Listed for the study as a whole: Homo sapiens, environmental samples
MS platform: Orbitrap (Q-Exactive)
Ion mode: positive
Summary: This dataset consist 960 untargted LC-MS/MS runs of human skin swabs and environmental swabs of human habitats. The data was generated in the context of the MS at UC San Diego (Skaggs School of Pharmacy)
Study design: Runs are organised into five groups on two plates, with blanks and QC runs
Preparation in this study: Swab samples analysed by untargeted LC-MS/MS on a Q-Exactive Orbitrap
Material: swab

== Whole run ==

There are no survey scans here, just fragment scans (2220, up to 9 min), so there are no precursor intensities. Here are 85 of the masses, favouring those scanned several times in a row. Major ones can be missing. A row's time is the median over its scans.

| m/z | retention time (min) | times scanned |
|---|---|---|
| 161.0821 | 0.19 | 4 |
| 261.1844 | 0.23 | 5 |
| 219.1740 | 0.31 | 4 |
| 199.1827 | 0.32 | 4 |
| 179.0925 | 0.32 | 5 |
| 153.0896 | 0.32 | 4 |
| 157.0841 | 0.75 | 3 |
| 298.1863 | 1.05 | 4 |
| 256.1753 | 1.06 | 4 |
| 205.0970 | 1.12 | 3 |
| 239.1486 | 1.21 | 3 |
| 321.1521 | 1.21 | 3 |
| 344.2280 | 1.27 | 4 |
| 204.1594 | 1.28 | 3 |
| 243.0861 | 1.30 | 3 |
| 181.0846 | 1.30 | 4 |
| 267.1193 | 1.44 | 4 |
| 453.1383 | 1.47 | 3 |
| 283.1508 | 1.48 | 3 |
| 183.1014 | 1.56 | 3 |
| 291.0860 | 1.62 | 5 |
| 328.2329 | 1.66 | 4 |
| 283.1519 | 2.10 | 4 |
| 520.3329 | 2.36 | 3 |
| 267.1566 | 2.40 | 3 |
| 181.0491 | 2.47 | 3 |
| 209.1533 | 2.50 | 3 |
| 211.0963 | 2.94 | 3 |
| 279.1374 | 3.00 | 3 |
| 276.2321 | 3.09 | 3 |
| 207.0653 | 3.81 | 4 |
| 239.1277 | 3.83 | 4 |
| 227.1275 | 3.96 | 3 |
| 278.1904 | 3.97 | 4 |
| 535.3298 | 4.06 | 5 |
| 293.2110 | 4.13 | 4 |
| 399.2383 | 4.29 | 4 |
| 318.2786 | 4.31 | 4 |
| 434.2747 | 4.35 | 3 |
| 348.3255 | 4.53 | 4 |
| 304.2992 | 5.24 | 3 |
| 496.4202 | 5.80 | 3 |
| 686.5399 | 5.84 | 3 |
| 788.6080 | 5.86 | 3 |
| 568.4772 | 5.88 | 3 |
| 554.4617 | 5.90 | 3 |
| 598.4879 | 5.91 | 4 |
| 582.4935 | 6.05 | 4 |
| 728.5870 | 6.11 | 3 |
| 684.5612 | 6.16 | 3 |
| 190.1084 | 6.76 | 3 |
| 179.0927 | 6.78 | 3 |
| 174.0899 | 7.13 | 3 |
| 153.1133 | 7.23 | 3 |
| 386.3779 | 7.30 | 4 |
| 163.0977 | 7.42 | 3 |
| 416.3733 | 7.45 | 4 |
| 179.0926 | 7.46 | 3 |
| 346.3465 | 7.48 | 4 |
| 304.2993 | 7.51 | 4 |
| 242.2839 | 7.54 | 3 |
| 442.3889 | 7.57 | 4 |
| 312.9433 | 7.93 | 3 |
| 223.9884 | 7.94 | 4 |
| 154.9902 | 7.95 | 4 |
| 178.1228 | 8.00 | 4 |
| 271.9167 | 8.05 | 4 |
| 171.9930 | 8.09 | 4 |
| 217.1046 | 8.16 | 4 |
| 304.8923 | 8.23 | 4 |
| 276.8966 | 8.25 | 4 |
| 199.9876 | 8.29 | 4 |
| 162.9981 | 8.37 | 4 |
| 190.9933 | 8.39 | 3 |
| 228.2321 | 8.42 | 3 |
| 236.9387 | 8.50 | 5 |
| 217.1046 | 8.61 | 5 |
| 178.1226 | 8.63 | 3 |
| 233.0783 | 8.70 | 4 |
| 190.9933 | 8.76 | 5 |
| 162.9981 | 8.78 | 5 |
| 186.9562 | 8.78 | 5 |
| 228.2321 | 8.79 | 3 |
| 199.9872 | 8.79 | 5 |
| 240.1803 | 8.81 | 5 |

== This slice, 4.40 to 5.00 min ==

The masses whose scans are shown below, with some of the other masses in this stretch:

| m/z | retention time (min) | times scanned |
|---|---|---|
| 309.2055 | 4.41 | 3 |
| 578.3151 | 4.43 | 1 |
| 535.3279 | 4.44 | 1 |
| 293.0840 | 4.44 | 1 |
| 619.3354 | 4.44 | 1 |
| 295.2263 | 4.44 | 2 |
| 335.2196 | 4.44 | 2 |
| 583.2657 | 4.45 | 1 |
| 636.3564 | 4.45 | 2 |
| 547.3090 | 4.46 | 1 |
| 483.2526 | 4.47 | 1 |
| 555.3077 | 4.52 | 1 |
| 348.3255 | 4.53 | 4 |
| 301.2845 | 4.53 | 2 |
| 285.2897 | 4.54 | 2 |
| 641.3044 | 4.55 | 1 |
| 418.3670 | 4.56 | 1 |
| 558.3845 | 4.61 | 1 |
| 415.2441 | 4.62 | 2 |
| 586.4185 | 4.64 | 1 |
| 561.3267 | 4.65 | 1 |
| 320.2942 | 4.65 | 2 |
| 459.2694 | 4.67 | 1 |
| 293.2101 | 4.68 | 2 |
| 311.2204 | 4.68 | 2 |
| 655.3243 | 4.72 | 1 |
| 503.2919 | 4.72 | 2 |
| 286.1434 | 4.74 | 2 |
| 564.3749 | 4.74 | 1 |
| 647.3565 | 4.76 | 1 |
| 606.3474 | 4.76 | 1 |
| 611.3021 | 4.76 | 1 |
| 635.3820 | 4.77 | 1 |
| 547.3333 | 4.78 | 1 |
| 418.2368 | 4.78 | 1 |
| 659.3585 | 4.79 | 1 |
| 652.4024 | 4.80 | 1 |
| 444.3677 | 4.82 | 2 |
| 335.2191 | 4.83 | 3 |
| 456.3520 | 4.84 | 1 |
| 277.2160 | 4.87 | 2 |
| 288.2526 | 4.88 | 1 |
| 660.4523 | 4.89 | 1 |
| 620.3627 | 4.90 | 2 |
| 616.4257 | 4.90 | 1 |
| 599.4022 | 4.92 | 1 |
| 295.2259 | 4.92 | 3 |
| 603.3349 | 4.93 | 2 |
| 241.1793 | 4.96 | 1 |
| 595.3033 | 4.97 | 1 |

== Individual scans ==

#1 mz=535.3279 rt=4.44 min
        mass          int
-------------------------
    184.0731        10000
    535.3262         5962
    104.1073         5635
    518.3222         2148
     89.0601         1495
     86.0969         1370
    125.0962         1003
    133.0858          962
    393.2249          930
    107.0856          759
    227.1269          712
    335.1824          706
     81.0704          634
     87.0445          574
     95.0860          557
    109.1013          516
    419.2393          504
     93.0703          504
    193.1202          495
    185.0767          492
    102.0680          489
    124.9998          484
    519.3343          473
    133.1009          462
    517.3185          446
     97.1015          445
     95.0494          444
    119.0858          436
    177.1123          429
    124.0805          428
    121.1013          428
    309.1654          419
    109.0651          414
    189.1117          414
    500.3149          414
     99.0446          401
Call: Small ions: 125.0962 C8H13O+, 107.0856 C8H11+, 104.1073 C5H14NO+, 89.0601 C4H9O2+, 86.0969 C5H12N+. Formula: undetermined. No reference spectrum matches.

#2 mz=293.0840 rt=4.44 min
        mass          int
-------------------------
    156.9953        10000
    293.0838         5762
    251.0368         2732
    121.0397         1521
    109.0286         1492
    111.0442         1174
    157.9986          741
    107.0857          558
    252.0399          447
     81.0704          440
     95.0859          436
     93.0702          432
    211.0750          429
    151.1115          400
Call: Neutral losses: C3H6 to 251.0368. Fragment formulas: 251.0368 C12H11O4S+, 156.9953 C6H5O3S+, 109.0286 C6H5O2+. [M+H]+ of C15H16O4S; best candidate, uncertain: 4-((4-Isopropoxyphenyl)sulfonyl)phenol, CC(C)Oc1ccc(S(=O)(=O)c2ccc(O)cc2)cc1. (p = 0.59). Likely class: Benzene and substituted derivatives.
Ranked candidates for C15H16O4S [M+H]+: 4-((4-Isopropoxyphenyl)sulfonyl)phenol, CC(C)Oc1ccc(S(=O)(=O)c2ccc(O)cc2)cc1 (0.59); not listed (0.41)

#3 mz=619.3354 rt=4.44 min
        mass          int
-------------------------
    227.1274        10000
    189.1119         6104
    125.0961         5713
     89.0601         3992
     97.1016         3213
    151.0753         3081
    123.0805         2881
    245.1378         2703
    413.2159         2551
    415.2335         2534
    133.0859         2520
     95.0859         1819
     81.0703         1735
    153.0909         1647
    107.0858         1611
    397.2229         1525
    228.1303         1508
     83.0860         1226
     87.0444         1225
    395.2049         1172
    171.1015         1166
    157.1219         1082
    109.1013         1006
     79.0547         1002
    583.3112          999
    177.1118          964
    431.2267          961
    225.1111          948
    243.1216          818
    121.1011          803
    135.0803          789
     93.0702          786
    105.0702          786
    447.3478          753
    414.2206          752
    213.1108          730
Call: Best ion formula, uncertain: C30H51O13+.

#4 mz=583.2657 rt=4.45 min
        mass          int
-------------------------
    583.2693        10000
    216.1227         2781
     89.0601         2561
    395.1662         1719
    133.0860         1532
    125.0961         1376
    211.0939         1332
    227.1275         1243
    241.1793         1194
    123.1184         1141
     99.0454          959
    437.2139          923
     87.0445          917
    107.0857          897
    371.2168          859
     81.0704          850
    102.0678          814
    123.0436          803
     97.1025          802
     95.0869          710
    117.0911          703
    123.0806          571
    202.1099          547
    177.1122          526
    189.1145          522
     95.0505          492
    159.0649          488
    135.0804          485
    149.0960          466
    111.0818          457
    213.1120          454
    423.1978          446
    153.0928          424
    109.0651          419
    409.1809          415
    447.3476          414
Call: Small ions: 125.0961 C8H13O+, 107.0857 C8H11+, 89.0601 C4H9O2+, 87.0445 C4H7O2+, 81.0704 C6H9+. Formula: undetermined. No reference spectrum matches.

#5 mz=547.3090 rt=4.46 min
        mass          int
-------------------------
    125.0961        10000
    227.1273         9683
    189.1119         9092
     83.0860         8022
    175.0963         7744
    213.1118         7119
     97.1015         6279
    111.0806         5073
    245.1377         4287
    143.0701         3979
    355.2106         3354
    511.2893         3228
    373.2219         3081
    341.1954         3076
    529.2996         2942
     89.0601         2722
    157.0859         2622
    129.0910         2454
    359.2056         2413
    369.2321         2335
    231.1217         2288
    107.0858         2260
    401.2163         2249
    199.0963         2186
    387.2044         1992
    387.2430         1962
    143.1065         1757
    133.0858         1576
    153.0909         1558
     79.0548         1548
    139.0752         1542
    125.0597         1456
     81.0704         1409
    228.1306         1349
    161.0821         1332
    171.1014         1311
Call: Neutral losses: H2O to 529.2996, 2 H2O to 511.2893. Assigned ions: 227.1273 C12H19O4+, 189.1119 C9H17O4+, 125.0961 C8H13O+, 83.0860 C6H11+. Best ion formula, uncertain: C27H47O11+.

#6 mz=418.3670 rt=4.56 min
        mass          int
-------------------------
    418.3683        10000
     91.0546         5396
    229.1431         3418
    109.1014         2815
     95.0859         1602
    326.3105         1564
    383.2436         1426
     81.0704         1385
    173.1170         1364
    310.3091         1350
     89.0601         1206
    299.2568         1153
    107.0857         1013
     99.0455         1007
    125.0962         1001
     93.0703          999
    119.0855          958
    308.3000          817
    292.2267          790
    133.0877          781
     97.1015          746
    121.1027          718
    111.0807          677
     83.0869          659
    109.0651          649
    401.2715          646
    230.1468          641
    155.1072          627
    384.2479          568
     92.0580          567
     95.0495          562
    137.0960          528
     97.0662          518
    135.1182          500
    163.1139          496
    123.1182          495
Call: Assigned product ions: 109.1014 C8H13+, 95.0859 C7H11+, 91.0546 C7H7+, 81.0704 C6H9+. Best ion formula, uncertain: C27H48NO2+. (p = 0.86).
Ranked candidates for C27H44O2 [M+NH4]+: Calcidiol, C=C1CCC(O)CC1=CC=C1CCCC2(C)C1CCC2C(C)CCCC(C)(C)O (0.22); alfacalcidol, C=C1C(=CC=C2CCCC3(C)C2CCC3C(C)CCCC(C)C)CC(O)CC1O (0.07); not listed (0.71)

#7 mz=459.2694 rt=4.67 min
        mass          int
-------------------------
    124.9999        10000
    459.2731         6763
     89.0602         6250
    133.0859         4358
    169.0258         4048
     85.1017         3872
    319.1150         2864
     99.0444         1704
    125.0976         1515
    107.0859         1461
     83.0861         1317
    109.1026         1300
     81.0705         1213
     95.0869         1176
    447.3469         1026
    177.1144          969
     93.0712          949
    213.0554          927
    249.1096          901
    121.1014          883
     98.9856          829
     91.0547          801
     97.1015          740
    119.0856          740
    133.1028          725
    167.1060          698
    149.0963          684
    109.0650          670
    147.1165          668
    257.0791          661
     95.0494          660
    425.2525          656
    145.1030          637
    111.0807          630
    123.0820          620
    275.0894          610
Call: Assigned ions: 124.9999 C2H6O4P+, 89.0602 C4H9O2+. C20H44O9P+; most likely C20H43O9P as [M+H]+. No structure assigned. (p = 0.95). Likely class: Organic phosphoric acids and derivatives.
Ranked candidates for C20H43O9P [M+H]+: CCCCCCCCCCOCCOCCOCCOCCOCCOP(=O)(O)O (0.52); not listed (0.48)

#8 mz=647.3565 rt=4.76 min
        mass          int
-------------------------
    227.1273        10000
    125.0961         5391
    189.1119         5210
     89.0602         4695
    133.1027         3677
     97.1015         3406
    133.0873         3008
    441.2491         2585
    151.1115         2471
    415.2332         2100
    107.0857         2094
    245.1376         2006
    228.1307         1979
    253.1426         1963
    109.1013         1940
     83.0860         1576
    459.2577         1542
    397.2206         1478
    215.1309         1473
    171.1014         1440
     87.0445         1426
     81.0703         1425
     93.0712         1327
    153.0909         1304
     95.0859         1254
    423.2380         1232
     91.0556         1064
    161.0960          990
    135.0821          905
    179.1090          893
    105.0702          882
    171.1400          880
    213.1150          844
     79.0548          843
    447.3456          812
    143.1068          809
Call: Small ions: 125.0961 C8H13O+, 109.1013 C8H13+, 107.0857 C8H11+, 97.1015 C7H13+, 89.0602 C4H9O2+. Formula: undetermined. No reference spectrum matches.

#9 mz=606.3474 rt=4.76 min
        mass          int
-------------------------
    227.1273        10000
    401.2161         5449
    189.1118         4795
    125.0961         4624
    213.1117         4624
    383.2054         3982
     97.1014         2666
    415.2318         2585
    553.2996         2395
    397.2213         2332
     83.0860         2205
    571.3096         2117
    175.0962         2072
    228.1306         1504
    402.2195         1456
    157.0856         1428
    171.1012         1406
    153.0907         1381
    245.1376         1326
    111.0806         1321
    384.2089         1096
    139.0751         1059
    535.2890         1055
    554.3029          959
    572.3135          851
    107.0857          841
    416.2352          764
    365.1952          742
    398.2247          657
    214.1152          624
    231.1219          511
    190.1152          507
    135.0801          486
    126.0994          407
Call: Peaks explained: 401.2161 C20H33O8+, 227.1273 C12H19O4+. Best ion formula, uncertain: C29H52NO12+.

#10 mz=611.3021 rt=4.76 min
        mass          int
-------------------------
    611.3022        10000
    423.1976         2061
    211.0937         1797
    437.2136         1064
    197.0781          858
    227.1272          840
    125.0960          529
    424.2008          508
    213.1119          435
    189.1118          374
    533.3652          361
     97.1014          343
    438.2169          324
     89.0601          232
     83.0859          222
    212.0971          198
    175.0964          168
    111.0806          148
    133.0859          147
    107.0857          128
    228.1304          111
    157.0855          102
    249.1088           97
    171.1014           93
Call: Peaks explained: 437.2136 C21H34NaO8+, 423.1976 C20H32NaO8+, 211.0937 C9H16NaO4+, 197.0781 C8H14NaO4+. Best ion formula, uncertain: C29H48NaO12+.

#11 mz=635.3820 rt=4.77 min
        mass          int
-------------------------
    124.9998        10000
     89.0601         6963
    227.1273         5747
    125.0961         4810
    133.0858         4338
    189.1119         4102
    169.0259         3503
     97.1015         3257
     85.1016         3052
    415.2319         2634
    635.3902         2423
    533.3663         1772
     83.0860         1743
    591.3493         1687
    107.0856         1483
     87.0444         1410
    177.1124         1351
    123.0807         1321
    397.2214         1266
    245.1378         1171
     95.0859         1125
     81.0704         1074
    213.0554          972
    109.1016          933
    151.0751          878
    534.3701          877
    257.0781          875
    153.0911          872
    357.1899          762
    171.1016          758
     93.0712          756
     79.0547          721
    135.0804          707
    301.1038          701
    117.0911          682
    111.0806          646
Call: Best ion formula, uncertain: C31H56NO12+. What was isolated is the M+1 isotope of that ion. (p = 0.56)

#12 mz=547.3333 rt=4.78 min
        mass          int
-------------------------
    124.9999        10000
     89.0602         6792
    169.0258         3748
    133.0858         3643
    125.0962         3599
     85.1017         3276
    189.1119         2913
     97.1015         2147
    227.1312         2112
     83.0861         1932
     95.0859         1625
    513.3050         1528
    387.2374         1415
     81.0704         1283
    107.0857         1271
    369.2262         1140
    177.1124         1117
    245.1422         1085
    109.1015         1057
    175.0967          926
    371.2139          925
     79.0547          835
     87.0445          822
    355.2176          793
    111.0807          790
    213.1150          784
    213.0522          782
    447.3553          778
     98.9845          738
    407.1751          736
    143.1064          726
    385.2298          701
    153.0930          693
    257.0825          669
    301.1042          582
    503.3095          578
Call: Small ions: 125.0962 C8H13O+, 97.1015 C7H13+, 89.0602 C4H9O2+, 85.1017 C6H13+, 83.0861 C6H11+. Formula: undetermined. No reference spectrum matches.

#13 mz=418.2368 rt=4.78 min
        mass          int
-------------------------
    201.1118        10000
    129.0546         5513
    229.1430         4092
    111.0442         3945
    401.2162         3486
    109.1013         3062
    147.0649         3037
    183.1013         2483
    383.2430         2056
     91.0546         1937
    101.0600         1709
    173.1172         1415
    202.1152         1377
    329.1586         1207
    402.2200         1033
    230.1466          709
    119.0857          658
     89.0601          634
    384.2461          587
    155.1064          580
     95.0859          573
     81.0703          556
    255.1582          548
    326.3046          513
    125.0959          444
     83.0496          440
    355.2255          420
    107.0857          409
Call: Small ions: 129.0546 C6H9O3+, 111.0442 C6H7O2+, 109.1013 C8H13+, 101.0600 C5H9O2+, 91.0546 C7H7+. Ranked ion formulas (unconfirmed): C19H36N3O5S+ 0.12. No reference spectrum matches.

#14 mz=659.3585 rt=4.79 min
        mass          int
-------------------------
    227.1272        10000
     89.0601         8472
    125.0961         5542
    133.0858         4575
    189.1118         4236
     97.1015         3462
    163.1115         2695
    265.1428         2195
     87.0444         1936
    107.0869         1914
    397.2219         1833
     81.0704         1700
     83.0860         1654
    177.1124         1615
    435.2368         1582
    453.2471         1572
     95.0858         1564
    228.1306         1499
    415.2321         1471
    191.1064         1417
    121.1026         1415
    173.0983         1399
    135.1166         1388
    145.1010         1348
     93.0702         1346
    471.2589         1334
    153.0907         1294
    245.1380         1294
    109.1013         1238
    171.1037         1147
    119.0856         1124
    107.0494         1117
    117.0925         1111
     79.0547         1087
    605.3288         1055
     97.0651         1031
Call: Neutral losses: 3 H2O to 605.3288. Small ions: 125.0961 C8H13O+, 97.1015 C7H13+, 89.0601 C4H9O2+, 87.0444 C4H7O2+, 81.0704 C6H9+. Ranked ion formulas (unconfirmed): C40H51O8+ 0.17. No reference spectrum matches.

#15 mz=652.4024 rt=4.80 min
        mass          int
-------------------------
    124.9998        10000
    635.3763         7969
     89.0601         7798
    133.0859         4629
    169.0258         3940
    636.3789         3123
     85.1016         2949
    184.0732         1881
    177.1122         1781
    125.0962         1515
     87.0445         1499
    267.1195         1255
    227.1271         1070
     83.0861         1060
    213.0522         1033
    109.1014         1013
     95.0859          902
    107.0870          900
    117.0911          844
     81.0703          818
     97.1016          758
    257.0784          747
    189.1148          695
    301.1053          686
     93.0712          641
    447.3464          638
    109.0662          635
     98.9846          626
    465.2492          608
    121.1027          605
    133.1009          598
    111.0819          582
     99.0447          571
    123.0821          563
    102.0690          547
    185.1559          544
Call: Neutral losses: NH3 to 635.3763. Best ion formula, uncertain: C35H58NO10+. The call may need more than this one scan.

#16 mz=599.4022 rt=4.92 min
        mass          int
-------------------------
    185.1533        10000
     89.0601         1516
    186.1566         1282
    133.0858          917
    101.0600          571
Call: Best ion formula, uncertain: C29H59O12+. Another ion of the same compound would help confirm this. (p = 0.52)

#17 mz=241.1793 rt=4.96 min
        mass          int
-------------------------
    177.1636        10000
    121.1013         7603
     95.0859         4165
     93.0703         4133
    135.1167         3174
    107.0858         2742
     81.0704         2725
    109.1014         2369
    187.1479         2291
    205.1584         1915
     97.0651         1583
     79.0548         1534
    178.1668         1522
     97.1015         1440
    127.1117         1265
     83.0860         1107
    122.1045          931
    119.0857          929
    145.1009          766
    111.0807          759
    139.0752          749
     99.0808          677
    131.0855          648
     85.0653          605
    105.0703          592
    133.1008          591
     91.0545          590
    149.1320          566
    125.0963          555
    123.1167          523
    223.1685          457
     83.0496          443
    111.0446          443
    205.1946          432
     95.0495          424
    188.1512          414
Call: Assigned ions: 177.1636 C13H21+, 121.1013 C9H13+, 95.0859 C7H11+, 93.0703 C7H9+. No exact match. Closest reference: Brassylic acid, O=C(O)CCCCCCCCCCCC(=O)O ([M+H-H2O]+ 227.1642), shifted by +14.0157 (+CH2). That gives C14H25O3+. The scaffold is a hypothesis.

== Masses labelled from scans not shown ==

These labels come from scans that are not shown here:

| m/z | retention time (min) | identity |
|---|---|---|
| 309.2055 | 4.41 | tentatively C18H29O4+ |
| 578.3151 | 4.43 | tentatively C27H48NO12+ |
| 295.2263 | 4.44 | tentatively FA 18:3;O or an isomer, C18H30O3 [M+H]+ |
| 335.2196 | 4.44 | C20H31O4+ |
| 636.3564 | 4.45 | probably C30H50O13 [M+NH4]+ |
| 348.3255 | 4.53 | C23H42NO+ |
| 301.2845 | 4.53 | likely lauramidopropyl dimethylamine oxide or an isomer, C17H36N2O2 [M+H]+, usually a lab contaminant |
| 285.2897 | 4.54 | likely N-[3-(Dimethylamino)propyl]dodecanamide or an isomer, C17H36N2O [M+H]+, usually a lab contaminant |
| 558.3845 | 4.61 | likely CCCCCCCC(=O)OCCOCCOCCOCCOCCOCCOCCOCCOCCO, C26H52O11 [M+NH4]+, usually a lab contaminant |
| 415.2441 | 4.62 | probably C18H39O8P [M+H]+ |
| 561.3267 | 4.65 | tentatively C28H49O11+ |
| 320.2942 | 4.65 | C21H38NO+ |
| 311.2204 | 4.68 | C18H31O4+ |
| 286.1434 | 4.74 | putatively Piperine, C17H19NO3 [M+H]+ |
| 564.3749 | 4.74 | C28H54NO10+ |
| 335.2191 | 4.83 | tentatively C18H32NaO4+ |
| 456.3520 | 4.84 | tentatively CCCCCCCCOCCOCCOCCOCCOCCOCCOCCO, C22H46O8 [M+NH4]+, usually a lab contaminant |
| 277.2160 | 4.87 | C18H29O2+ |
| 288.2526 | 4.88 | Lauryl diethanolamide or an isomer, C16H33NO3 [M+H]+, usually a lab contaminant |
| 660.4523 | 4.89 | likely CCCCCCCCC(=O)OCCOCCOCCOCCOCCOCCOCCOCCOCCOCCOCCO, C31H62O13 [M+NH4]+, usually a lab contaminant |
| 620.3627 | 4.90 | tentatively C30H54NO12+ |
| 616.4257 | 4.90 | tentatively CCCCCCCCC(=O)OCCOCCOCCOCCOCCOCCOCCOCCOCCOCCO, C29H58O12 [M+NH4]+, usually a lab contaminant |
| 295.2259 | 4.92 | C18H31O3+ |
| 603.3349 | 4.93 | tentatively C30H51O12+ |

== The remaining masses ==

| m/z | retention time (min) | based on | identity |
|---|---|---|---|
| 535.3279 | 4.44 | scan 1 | unknown |
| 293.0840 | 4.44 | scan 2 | tentatively 4-((4-Isopropoxyphenyl)sulfonyl)phenol, C15H16O4S [M+H]+, usually a lab contaminant |
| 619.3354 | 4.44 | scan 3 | tentatively C30H51O13+ |
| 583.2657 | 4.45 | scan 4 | unknown |
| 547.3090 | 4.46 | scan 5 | tentatively C27H47O11+ |
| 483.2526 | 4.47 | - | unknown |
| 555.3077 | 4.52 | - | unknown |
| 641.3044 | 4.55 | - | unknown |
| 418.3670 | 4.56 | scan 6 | tentatively C27H48NO2+ |
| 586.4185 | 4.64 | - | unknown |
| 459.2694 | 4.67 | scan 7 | probably C20H43O9P [M+H]+ |
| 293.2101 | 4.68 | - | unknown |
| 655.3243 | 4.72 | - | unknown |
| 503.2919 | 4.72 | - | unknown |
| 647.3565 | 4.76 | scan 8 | unknown |
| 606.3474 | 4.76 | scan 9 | tentatively C29H52NO12+ |
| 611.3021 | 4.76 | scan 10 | tentatively C29H48NaO12+ |
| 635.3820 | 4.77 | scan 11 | perhaps an isotope peak of C31H56NO12+ |
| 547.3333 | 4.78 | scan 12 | unknown |
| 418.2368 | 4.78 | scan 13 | unknown |
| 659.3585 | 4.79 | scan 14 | unknown |
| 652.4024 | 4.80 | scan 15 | tentatively C35H58NO10+ |
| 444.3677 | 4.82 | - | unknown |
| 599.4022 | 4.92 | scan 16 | tentatively C29H59O12+ |
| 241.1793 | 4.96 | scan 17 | C14H25O3+ |
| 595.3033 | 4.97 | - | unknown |